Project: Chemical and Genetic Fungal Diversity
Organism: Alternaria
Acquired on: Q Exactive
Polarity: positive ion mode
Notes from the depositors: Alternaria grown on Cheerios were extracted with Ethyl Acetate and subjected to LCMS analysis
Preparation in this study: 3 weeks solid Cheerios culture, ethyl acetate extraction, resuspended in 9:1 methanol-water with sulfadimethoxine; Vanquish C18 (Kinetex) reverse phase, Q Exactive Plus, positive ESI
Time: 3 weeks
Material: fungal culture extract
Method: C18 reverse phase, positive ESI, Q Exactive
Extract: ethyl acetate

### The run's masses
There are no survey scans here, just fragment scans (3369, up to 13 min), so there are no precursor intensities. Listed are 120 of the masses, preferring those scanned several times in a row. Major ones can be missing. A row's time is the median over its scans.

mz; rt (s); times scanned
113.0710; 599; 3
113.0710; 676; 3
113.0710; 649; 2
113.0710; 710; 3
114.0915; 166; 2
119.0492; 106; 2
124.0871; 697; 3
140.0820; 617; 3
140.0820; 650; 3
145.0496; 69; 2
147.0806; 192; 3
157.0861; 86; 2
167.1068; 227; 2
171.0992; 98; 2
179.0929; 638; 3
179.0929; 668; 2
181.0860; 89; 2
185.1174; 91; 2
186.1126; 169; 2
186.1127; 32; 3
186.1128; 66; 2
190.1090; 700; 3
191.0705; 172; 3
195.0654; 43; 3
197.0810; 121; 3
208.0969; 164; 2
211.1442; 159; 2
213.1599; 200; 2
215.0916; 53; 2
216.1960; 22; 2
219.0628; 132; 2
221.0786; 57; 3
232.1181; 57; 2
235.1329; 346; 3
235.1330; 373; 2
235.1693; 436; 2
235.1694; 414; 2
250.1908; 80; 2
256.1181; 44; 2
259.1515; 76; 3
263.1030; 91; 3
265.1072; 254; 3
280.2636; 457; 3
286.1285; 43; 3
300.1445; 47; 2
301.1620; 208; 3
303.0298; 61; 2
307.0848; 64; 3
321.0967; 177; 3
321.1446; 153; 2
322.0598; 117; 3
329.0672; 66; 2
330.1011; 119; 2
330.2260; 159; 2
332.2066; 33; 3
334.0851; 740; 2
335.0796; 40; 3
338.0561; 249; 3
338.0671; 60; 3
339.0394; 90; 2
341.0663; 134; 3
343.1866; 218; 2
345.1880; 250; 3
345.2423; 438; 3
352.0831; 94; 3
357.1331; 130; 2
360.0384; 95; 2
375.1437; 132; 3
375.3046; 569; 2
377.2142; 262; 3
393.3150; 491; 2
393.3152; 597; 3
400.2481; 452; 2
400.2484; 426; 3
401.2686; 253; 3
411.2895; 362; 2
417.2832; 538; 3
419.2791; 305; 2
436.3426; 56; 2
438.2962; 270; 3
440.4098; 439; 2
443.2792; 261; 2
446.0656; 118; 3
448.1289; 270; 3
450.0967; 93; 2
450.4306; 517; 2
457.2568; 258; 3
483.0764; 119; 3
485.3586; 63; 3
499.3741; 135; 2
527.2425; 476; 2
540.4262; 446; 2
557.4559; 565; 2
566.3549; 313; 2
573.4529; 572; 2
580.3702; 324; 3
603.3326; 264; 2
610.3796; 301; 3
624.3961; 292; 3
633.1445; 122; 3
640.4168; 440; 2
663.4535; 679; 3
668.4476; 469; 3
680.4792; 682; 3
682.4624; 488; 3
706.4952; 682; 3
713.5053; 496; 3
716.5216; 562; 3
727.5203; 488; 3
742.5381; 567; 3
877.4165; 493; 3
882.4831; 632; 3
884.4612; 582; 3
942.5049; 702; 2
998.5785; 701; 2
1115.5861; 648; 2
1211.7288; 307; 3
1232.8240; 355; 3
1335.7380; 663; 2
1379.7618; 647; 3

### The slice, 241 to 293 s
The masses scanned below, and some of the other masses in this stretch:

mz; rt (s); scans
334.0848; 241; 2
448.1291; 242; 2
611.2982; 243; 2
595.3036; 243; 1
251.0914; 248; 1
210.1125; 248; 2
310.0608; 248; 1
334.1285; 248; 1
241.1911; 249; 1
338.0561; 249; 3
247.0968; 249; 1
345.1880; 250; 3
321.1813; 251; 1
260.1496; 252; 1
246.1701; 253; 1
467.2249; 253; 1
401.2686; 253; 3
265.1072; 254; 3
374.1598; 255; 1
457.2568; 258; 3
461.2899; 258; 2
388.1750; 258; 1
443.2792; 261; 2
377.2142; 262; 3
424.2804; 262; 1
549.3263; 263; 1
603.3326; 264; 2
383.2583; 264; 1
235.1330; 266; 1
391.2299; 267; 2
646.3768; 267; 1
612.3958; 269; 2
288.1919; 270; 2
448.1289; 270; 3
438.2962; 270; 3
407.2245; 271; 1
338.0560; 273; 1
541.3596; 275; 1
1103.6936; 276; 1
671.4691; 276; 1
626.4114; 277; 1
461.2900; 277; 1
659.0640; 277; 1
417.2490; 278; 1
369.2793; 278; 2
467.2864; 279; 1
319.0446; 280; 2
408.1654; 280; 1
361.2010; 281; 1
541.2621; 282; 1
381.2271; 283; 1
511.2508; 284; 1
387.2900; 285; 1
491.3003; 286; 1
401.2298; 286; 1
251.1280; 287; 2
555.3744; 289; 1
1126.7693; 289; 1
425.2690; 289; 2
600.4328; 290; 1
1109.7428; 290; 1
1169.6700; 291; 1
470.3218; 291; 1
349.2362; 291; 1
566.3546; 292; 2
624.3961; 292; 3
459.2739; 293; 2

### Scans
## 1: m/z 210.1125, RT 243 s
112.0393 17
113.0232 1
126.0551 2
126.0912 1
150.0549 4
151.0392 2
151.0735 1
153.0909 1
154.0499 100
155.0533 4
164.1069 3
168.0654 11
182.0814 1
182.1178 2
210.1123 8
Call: Composition C11H16NO3+; not identified further.
Fragment ions:
  210.1123 C11H16NO3+ (precursor)
  168.0654 C8H10NO3+ loss of C3H6
  154.0499 C7H8NO3+ loss of C4H8
  112.0393 C5H6NO2+ loss of C6H10O

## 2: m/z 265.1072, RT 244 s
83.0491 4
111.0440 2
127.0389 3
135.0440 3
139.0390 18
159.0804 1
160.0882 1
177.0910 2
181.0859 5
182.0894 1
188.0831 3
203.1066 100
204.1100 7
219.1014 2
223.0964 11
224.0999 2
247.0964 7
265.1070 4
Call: C14H17O5+; most likely C14H16O5 as [M+H]+. No structure assigned.
Fragment ions:
  265.1070 C14H17O5+ (precursor)
  247.0964 C14H15O4+ loss of H2O
  223.0964 C12H15O4+ loss of C2H2O
  203.1066 C13H15O2+ loss of CH2O3
  181.0859 C10H13O3+ loss of C4H4O2
  139.0390 C7H7O3+ loss of C7H10O2
  83.0491 C5H7O+ loss of C9H10O4
Possible structures for C14H16O5 [M+H]+ (probability):
  Infectopyrone, COc1cc(C(C)=CC(C)=CC(=O)O)oc(=O)c1C: 0.20
  COc1cc(C(C)C2OC(=O)C=C2C)oc(=O)c1C: 0.04
  COc1cc(=O)oc(C(C)=CC(C)=CC(=O)O)c1C (in silico): 0.03
  other: 0.73

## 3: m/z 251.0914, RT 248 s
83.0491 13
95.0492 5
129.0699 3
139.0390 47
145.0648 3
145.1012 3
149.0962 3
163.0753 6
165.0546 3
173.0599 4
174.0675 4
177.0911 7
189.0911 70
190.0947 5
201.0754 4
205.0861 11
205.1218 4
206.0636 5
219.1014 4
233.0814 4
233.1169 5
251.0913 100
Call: C13H15O5+; most likely C13H14O5 as [M+H]+. No structure assigned.
Fragment ions:
  251.0913 C13H15O5+ (precursor)
  233.0814 C13H13O4+ loss of H2O
  205.0861 C12H13O3+ loss of CH2O2
  201.0754 C9H13O5+ loss of C4H2
  189.0911 C12H13O2+ loss of CH2O3
  177.0911 C11H13O2+ loss of C2H2O3
  173.0599 C11H9O2+ loss of C2H6O3
  165.0546 C9H9O3+ loss of C4H6O2
  163.0753 C10H11O2+ loss of C3H4O3
  149.0962 C10H13O+ loss of C3H2O4
  145.1012 C11H13+ loss of C2H2O5
  145.0648 C10H9O+ loss of C3H6O4
  139.0390 C7H7O3+ loss of C6H8O2
  129.0699 C10H9+ loss of C3H6O5
  95.0492 C6H7O+ loss of C7H8O4
  83.0491 C5H7O+ loss of C8H8O4

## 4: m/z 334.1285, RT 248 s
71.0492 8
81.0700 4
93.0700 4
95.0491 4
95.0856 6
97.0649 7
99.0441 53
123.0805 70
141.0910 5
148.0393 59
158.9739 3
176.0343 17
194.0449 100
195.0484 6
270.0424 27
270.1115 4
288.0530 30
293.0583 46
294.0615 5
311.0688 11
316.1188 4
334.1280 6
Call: Composition C17H20NO6+; not identified further.
Fragment ions:
  334.1280 C17H20NO6+ (precursor)
  316.1188 C17H18NO5+ loss of H2O
  194.0449 C9H8NO4+ loss of C8H12O2
  176.0343 C9H6NO3+ loss of C8H14O3
  148.0393 C8H6NO2+ loss of C9H14O4
  141.0910 C8H13O2+ loss of C9H7NO4
  123.0805 C8H11O+
  99.0441 C5H7O2+
  97.0649 C6H9O+
  95.0856 C7H11+
  95.0491 C6H7O+
  71.0492 C4H7O+

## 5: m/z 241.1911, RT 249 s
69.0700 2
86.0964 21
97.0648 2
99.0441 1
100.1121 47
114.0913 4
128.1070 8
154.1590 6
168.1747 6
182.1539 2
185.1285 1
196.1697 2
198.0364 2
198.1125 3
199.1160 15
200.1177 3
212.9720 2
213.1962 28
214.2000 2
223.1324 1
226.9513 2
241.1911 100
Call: Composition C13H25N2O2+; not identified further.
Fragment ions:
  241.1911 C13H25N2O2+ (precursor)
  213.1962 C12H25N2O+ loss of CO
  182.1539 C11H20NO+ loss of C2H5NO
  168.1747 C11H22N+ loss of C2H3NO2
  154.1590 C10H20N+ loss of C3H5NO2
  128.1070 C7H14NO+ loss of C6H11NO
  114.0913 C6H12NO+ loss of C7H13NO
  100.1121 C6H14N+ loss of C7H11NO2
  97.0648 C6H9O+ loss of C7H16N2O
  86.0964 C5H12N+ loss of C8H13NO2
  69.0700 C5H9+ loss of C8H16N2O2

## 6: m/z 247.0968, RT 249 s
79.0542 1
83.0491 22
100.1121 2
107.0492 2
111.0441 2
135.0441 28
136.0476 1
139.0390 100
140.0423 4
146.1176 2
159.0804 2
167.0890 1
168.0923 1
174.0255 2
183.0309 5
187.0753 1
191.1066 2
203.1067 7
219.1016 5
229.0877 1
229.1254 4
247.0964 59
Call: Composition C14H15O4+; not identified further.
Fragment ions:
  247.0964 C14H15O4+ (precursor)
  219.1016 C13H15O3+ loss of CO
  203.1067 C13H15O2+ loss of CO2
  139.0390 C7H7O3+ loss of C7H8O
  135.0441 C8H7O2+ loss of C6H8O2
  83.0491 C5H7O+ loss of C9H8O3
Possible structures (probability):
  COc1cc(-c2c(C)cccc2O)oc(=O)c1C as [M+H]+ (in silico): 0.07
  Infectopyrone, COc1cc(C(C)=CC(C)=CC(=O)O)oc(=O)c1C as [M+H-H2O]+: 0.06
  COc1cc(=O)oc(C=CC=CC=CC=O)c1C as [M+H]+ (in silico): 0.03
  other: 0.84

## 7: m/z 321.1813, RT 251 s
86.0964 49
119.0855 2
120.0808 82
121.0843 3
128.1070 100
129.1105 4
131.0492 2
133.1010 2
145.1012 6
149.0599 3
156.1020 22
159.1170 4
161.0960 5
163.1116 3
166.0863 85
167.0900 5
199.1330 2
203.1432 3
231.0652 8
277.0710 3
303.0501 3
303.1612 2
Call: C17H25N2O4+; most likely C17H24N2O4 as [M+H]+. No structure assigned.
Fragment ions:
  166.0863 C9H12NO2+ loss of C8H13NO2
  161.0960 C11H13O+ loss of C6H12N2O3
  156.1020 C8H14NO2+ loss of C9H11NO2
  145.1012 C11H13+ loss of C6H12N2O4
  128.1070 C7H14NO+ loss of C10H11NO3
  120.0808 C8H10N+
  86.0964 C5H12N+
Possible structures for C17H24N2O4 [M+H]+ (probability):
  CC(=O)NC(CC(C)C)C(=O)NC(Cc1ccccc1)C(=O)O: 0.20
  CCC(C)C(NC(C)=O)C(=O)NC(Cc1ccccc1)C(=O)O (in silico): 0.16
  other: 0.64

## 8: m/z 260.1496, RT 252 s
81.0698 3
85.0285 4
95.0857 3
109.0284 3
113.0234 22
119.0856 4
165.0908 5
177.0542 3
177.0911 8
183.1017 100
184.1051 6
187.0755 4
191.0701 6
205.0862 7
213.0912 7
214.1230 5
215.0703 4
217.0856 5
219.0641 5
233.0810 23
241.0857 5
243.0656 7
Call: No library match. Ranked ion formulas (unconfirmed): C12H22NO5+, score 0.19. By mass alone: 113.0234 C5H5O3+.

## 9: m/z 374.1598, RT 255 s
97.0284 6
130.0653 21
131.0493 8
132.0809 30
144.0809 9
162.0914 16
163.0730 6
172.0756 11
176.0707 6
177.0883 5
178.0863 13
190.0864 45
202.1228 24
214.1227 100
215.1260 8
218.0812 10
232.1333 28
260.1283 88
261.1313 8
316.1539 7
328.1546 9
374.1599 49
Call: C20H24NO6+; most likely C20H23NO6 as [M+H]+. No structure assigned.
Fragment ions:
  374.1599 C20H24NO6+ (precursor)
  328.1546 C19H22NO4+ loss of CH2O2
  316.1539 C18H22NO4+ loss of C2H2O2
  260.1283 C15H18NO3+ loss of C5H6O3
  232.1333 C14H18NO2+ loss of C6H6O4
  218.0812 C12H12NO3+ loss of C8H12O3
  214.1227 C14H16NO+ loss of C6H8O5
  202.1228 C13H16NO+ loss of C7H8O5
  190.0864 C11H12NO2+ loss of C9H12O4
  178.0863 C10H12NO2+ loss of C10H12O4
  176.0707 C10H10NO2+ loss of C10H14O4
  172.0756 C11H10NO+
  162.0914 C10H12NO+
  144.0809 C10H10N+
  132.0809 C9H10N+
  131.0493 C9H7O+
  130.0653 C9H8N+
  97.0284 C5H5O2+

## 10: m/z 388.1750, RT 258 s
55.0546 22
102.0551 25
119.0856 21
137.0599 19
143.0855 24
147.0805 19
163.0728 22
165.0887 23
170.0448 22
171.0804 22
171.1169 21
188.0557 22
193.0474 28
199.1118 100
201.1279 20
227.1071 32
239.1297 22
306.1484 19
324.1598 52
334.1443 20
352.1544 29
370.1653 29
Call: Tentatively CC=C(C=C(C)C=CC=CC=C(C)C(=O)C1C(=O)NC2(O)CCOC12)C(=O)O or a related isomer (C21H25NO6, [M+H]+).
Fragment ions:
  370.1653 C21H24NO5+ loss of H2O
  352.1544 C21H22NO4+ loss of 2 H2O
  334.1443 C21H20NO3+ loss of 3 H2O
  324.1598 C20H22NO3+ loss of CH2O2 + H2O
  306.1484 C20H20NO2+
  239.1297 C16H17NO+•
  227.1071 C15H15O2+ loss of C6H11NO4
  201.1279 C14H17O+ loss of C7H9NO5
  199.1118 C14H15O+ loss of C7H11NO5
  188.0557 C7H10NO5+
  171.1169 C13H15+
  171.0804 C12H11O+
  170.0448 C7H8NO4+
  147.0805 C10H11O+
  143.0855 C11H11+
  137.0599 C8H9O2+
  119.0856 C9H11+
  102.0551 C4H8NO2+
  55.0546 C4H7+
Possible structures for C21H25NO6 [M+H]+ (probability):
  CC=C(C=C(C)C=CC=CC=C(C)C(=O)C1C(=O)NC2(O)CCOC12)C(=O)O: 0.32
  other: 0.68

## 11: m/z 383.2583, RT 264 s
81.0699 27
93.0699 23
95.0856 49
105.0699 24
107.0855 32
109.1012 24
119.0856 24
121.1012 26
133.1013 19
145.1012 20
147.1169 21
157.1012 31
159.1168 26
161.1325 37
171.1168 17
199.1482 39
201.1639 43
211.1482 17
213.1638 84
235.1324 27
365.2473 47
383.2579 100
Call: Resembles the [M+H-H2O]+ spectrum of 9-acetyl-17-hydroxy-10,14-dimethyl-20-oxahexacyclo[11.9.0.0<2,10>.0<4,9>.0<14, 19>.0<19,21>]docosane (CC(=O)C12CCCCC1CC1C3CC4OC45CC(O)CCC5(C)C3CCC12C, m/z 369.2788); the precursor differs by +O -H2. (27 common, 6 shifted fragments) That gives C25H35O3+. Treat the relationship as a lead only.
Fragment ions:
  383.2579 C25H35O3+ (precursor)
  365.2473 C25H33O2+ loss of H2O
  213.1638 C16H21+ loss of C9H14O3
  211.1482 C16H19+ loss of C9H16O3
  201.1639 C15H21+ loss of C10H14O3
  199.1482 C15H19+ loss of C10H16O3
  171.1168 C13H15+
  161.1325 C12H17+
  159.1168 C12H15+
  157.1012 C12H13+
  147.1169 C11H15+
  145.1012 C11H13+
  133.1013 C10H13+
  121.1012 C9H13+
  119.0856 C9H11+
  109.1012 C8H13+
  107.0855 C8H11+
  105.0699 C8H9+
  95.0856 C7H11+
  93.0699 C7H9+
  81.0699 C6H9+

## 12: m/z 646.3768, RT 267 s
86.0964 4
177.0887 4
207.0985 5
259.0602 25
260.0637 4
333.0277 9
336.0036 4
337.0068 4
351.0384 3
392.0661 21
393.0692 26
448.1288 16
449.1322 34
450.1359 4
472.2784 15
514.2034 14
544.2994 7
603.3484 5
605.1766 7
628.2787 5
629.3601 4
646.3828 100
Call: Composition C31H53N5NaO8+; not identified further. This scan alone may not settle the call.

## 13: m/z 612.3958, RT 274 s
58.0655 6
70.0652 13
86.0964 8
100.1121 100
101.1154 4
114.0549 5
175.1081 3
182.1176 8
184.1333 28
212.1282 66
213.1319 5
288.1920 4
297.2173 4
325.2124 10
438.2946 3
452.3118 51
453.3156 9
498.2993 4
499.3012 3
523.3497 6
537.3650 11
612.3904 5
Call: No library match. No formula scored well. Mass differences fit C2H5NO2 to 537.3650. By mass alone: 100.1121 C6H14N+, 86.0964 C5H12N+, 70.0652 C4H8N+, 58.0655 C3H8N+.

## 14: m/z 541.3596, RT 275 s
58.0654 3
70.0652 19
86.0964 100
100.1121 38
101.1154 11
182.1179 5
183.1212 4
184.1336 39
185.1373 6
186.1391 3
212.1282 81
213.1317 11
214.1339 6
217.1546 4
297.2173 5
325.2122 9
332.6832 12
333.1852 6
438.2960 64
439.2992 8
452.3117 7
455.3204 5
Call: C27H49N4O7+; most likely C27H48N4O7 as [M+H]+. No structure assigned. Likely class: Carboxylic acids and derivatives.
Fragment ions:
  452.3117 C24H42N3O5+ loss of C3H7NO2
  438.2960 C23H40N3O5+ loss of C4H9NO2
  325.2122 C17H29N2O4+
  297.2173 C16H29N2O3+
  217.1546 C10H21N2O3+
  212.1282 C11H18NO3+
  184.1336 C10H18NO2+
  182.1179 C10H16NO2+
  100.1121 C6H14N+
  86.0964 C5H12N+
  70.0652 C4H8N+

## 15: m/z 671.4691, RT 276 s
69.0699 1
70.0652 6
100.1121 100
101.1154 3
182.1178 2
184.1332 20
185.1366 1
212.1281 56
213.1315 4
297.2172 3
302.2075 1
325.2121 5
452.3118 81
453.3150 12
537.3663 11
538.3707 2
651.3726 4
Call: C33H63N6O8+; most likely C33H59N5O8 as [M+NH4]+. No structure assigned.
Fragment ions:
  452.3118 C24H42N3O5+
  325.2121 C17H29N2O4+
  212.1281 C11H18NO3+
  184.1332 C10H18NO2+
  100.1121 C6H14N+
  70.0652 C4H8N+

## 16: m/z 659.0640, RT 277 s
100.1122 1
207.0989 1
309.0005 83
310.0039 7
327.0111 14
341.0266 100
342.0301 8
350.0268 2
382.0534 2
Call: Composition C30H20NaO16+; not identified further.
Fragment ions:
  341.0266 C15H10NaO8+
  327.0111 C14H8NaO8+

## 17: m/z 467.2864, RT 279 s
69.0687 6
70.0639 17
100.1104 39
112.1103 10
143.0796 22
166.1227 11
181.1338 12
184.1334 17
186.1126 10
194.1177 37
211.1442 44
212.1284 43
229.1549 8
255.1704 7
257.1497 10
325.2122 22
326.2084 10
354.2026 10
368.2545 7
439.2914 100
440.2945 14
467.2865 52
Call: C23H39N4O6+; most likely C23H38N4O6 as [M+H]+. No structure assigned.
Fragment ions:
  467.2865 C23H39N4O6+ (precursor)
  439.2914 C22H39N4O5+ loss of CO
  368.2545 C19H34N3O4+ loss of C4H5NO2
  354.2026 C17H28N3O5+ loss of C6H11NO
  326.2084 C16H28N3O4+ loss of C7H11NO2
  325.2122 C17H29N2O4+ loss of C6H10N2O2
  257.1497 C12H21N2O4+
  255.1704 C13H23N2O3+
  229.1549 C11H21N2O3+
  212.1284 C11H18NO3+
  211.1442 C11H19N2O2+
  194.1177 C11H16NO2+
  186.1126 C9H16NO3+
  184.1334 C10H18NO2+
  181.1338 C10H17N2O+
  166.1227 C10H16NO+

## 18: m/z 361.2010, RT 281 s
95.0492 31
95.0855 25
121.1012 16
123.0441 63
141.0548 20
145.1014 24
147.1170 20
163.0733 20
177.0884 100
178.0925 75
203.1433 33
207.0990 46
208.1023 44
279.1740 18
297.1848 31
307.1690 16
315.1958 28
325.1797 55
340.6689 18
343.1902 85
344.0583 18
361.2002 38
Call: C21H29O5+; most likely C21H28O5 as [M+H]+. No structure assigned.
Fragment ions:
  361.2002 C21H29O5+ (precursor)
  343.1902 C21H27O4+ loss of H2O
  325.1797 C21H25O3+ loss of 2 H2O
  315.1958 C20H27O3+ loss of CH2O2
  307.1690 C21H23O2+ loss of 3 H2O
  297.1848 C20H25O2+ loss of CH2O2 + H2O
  279.1740 C20H23O+
  203.1433 C14H19O+ loss of C7H10O4
  147.1170 C11H15+
  145.1014 C11H13+
  141.0548 C7H9O3+
  123.0441 C7H7O2+
  121.1012 C9H13+
  95.0855 C7H11+
  95.0492 C6H7O+

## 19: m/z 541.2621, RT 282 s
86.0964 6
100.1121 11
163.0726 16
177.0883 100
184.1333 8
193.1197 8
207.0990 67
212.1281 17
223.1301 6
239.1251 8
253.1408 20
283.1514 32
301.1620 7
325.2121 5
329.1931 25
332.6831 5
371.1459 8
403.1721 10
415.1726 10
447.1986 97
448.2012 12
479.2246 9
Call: Tentative composition C27H41O11+. This spectrum alone may not be enough to confirm it. Some main peaks are unassigned, so the spectrum may be mixed.

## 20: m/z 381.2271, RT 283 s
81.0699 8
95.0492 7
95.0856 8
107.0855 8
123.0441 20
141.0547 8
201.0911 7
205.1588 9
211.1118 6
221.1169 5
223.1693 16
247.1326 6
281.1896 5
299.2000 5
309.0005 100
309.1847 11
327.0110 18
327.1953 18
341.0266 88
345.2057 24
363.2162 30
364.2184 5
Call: C21H33O6+; most likely C21H32O6 as [M+H]+. No structure assigned. Some main peaks are unassigned, so the spectrum may be mixed.

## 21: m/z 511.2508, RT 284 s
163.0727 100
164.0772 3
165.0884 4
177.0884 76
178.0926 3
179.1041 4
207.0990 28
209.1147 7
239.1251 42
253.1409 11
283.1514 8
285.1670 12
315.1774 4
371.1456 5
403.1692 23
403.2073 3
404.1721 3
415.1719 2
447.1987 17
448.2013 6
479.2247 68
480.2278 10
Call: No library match. No formula scored well. Mass differences fit CH4O to 479.2247.

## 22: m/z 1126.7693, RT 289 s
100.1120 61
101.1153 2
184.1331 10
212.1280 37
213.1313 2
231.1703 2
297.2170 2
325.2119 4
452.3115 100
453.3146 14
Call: Composition C56H104N9O14+; not identified further. This ion alone may not settle the call.
Fragment ions:
  452.3115 C24H42N3O5+
  325.2119 C17H29N2O4+
  212.1280 C11H18NO3+
  184.1331 C10H18NO2+
  100.1120 C6H14N+

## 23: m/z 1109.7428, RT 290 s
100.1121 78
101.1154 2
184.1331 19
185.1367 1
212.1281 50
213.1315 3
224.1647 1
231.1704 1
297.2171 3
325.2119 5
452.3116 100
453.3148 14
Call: Composition C56H101N8O14+; not identified further. This ion alone may not settle the call.
Fragment ions:
  452.3116 C24H42N3O5+
  325.2119 C17H29N2O4+
  212.1281 C11H18NO3+
  184.1331 C10H18NO2+
  100.1121 C6H14N+

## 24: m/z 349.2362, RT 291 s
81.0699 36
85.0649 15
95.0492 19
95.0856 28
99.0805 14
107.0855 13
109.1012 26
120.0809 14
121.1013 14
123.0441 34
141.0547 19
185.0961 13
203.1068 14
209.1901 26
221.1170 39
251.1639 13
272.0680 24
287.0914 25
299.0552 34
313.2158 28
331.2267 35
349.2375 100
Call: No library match. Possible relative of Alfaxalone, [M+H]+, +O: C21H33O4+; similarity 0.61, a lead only. Ranked ion formulas (unconfirmed): C21H33O4+, score 0.85. If C21H33O4+: fragment formulas: 331.2267 C21H31O3+, 313.2158 C21H29O2+, 251.1639 C15H23O3+, 221.1170 C13H17O3+, 209.1901 C14H25O+, 203.1068 C13H15O2+, 185.0961 C13H13O+, 141.0547 C7H9O3+, 123.0441 C7H7O2+, 121.1013 C9H13+, 109.1012 C8H13+, 107.0855 C8H11+, 99.0805 C6H11O+, 95.0856 C7H11+, 95.0492 C6H7O+, 85.0649 C5H9O+, 81.0699 C6H9+. Mass differences fit H2O to 331.2267, 2 H2O to 313.2158.

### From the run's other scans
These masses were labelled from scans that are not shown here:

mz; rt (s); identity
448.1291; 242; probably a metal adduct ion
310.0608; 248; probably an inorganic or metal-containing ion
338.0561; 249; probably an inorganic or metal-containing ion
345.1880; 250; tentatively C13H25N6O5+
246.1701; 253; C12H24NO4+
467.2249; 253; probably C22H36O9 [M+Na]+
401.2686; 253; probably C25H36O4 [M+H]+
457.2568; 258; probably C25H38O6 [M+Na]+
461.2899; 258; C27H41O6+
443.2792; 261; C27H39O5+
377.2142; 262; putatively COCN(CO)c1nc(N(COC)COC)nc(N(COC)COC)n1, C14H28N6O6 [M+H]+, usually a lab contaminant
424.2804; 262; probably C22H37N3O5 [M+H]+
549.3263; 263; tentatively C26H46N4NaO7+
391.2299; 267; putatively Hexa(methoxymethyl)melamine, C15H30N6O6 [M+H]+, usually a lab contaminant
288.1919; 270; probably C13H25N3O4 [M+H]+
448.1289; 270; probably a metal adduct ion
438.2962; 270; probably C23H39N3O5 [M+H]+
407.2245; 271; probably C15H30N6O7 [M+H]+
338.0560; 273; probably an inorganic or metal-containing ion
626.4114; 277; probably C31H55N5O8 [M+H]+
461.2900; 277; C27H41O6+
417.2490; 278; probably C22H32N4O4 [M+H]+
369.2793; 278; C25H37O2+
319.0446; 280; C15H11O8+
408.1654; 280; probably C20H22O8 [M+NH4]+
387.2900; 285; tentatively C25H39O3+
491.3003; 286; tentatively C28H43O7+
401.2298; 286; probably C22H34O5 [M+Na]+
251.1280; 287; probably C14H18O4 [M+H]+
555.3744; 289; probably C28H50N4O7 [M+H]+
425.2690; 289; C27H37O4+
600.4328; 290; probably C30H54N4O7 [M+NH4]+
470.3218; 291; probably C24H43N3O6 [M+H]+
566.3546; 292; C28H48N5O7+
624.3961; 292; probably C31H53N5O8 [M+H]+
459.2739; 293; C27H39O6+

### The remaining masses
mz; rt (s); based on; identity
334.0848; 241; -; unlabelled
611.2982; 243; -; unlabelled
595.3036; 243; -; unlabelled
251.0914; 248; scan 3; probably C13H14O5 [M+H]+
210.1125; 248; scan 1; C11H16NO3+
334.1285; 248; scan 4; C17H20NO6+
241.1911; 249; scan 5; C13H25N2O2+
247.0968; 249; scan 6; C14H15O4+
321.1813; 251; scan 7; probably C17H24N2O4 [M+H]+
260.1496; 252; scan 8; unlabelled
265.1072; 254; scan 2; probably C14H16O5 [M+H]+
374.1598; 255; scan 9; probably C20H23NO6 [M+H]+
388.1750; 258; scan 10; tentatively CC=C(C=C(C)C=CC=CC=C(C)C(=O)C1C(=O)NC2(O)CCOC12)C(=O)O or an isomer, C21H25NO6 [M+H]+
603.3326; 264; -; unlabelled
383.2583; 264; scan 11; C25H35O3+
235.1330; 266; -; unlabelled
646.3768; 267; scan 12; probably C31H53N5NaO8+
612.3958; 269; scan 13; unlabelled
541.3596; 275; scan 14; probably C27H48N4O7 [M+H]+
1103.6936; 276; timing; probably [2M+Na]+ of the molecule that gives 541.3596 (C27H48N4O7)
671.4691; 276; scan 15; probably C33H59N5O8 [M+NH4]+
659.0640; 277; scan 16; C30H20NaO16+
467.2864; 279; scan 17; probably C23H38N4O6 [M+H]+
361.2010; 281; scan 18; probably C21H28O5 [M+H]+
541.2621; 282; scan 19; tentatively C27H41O11+ (the spectrum may be mixed)
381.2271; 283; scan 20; probably C21H32O6 [M+H]+ (the spectrum may be mixed)
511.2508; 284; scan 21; unlabelled
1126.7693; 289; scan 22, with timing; probably [2M+NH4]+ of the molecule that gives 555.3744 (C28H50N4O7)
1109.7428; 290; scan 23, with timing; probably [2M+H]+ of the molecule that gives 555.3744 (C28H50N4O7)
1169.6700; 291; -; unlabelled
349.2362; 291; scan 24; unlabelled

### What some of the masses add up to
- At 275 s, 2 masses probably come from one molecule, C27H48N4O7: 541.3596 [M+H]+ and 1103.6936 [2M+Na]+.
- At 289 s, 3 masses probably come from one molecule, C28H50N4O7: 555.3744 [M+H]+, 1109.7428 [2M+H]+ and 1126.7693 [2M+NH4]+.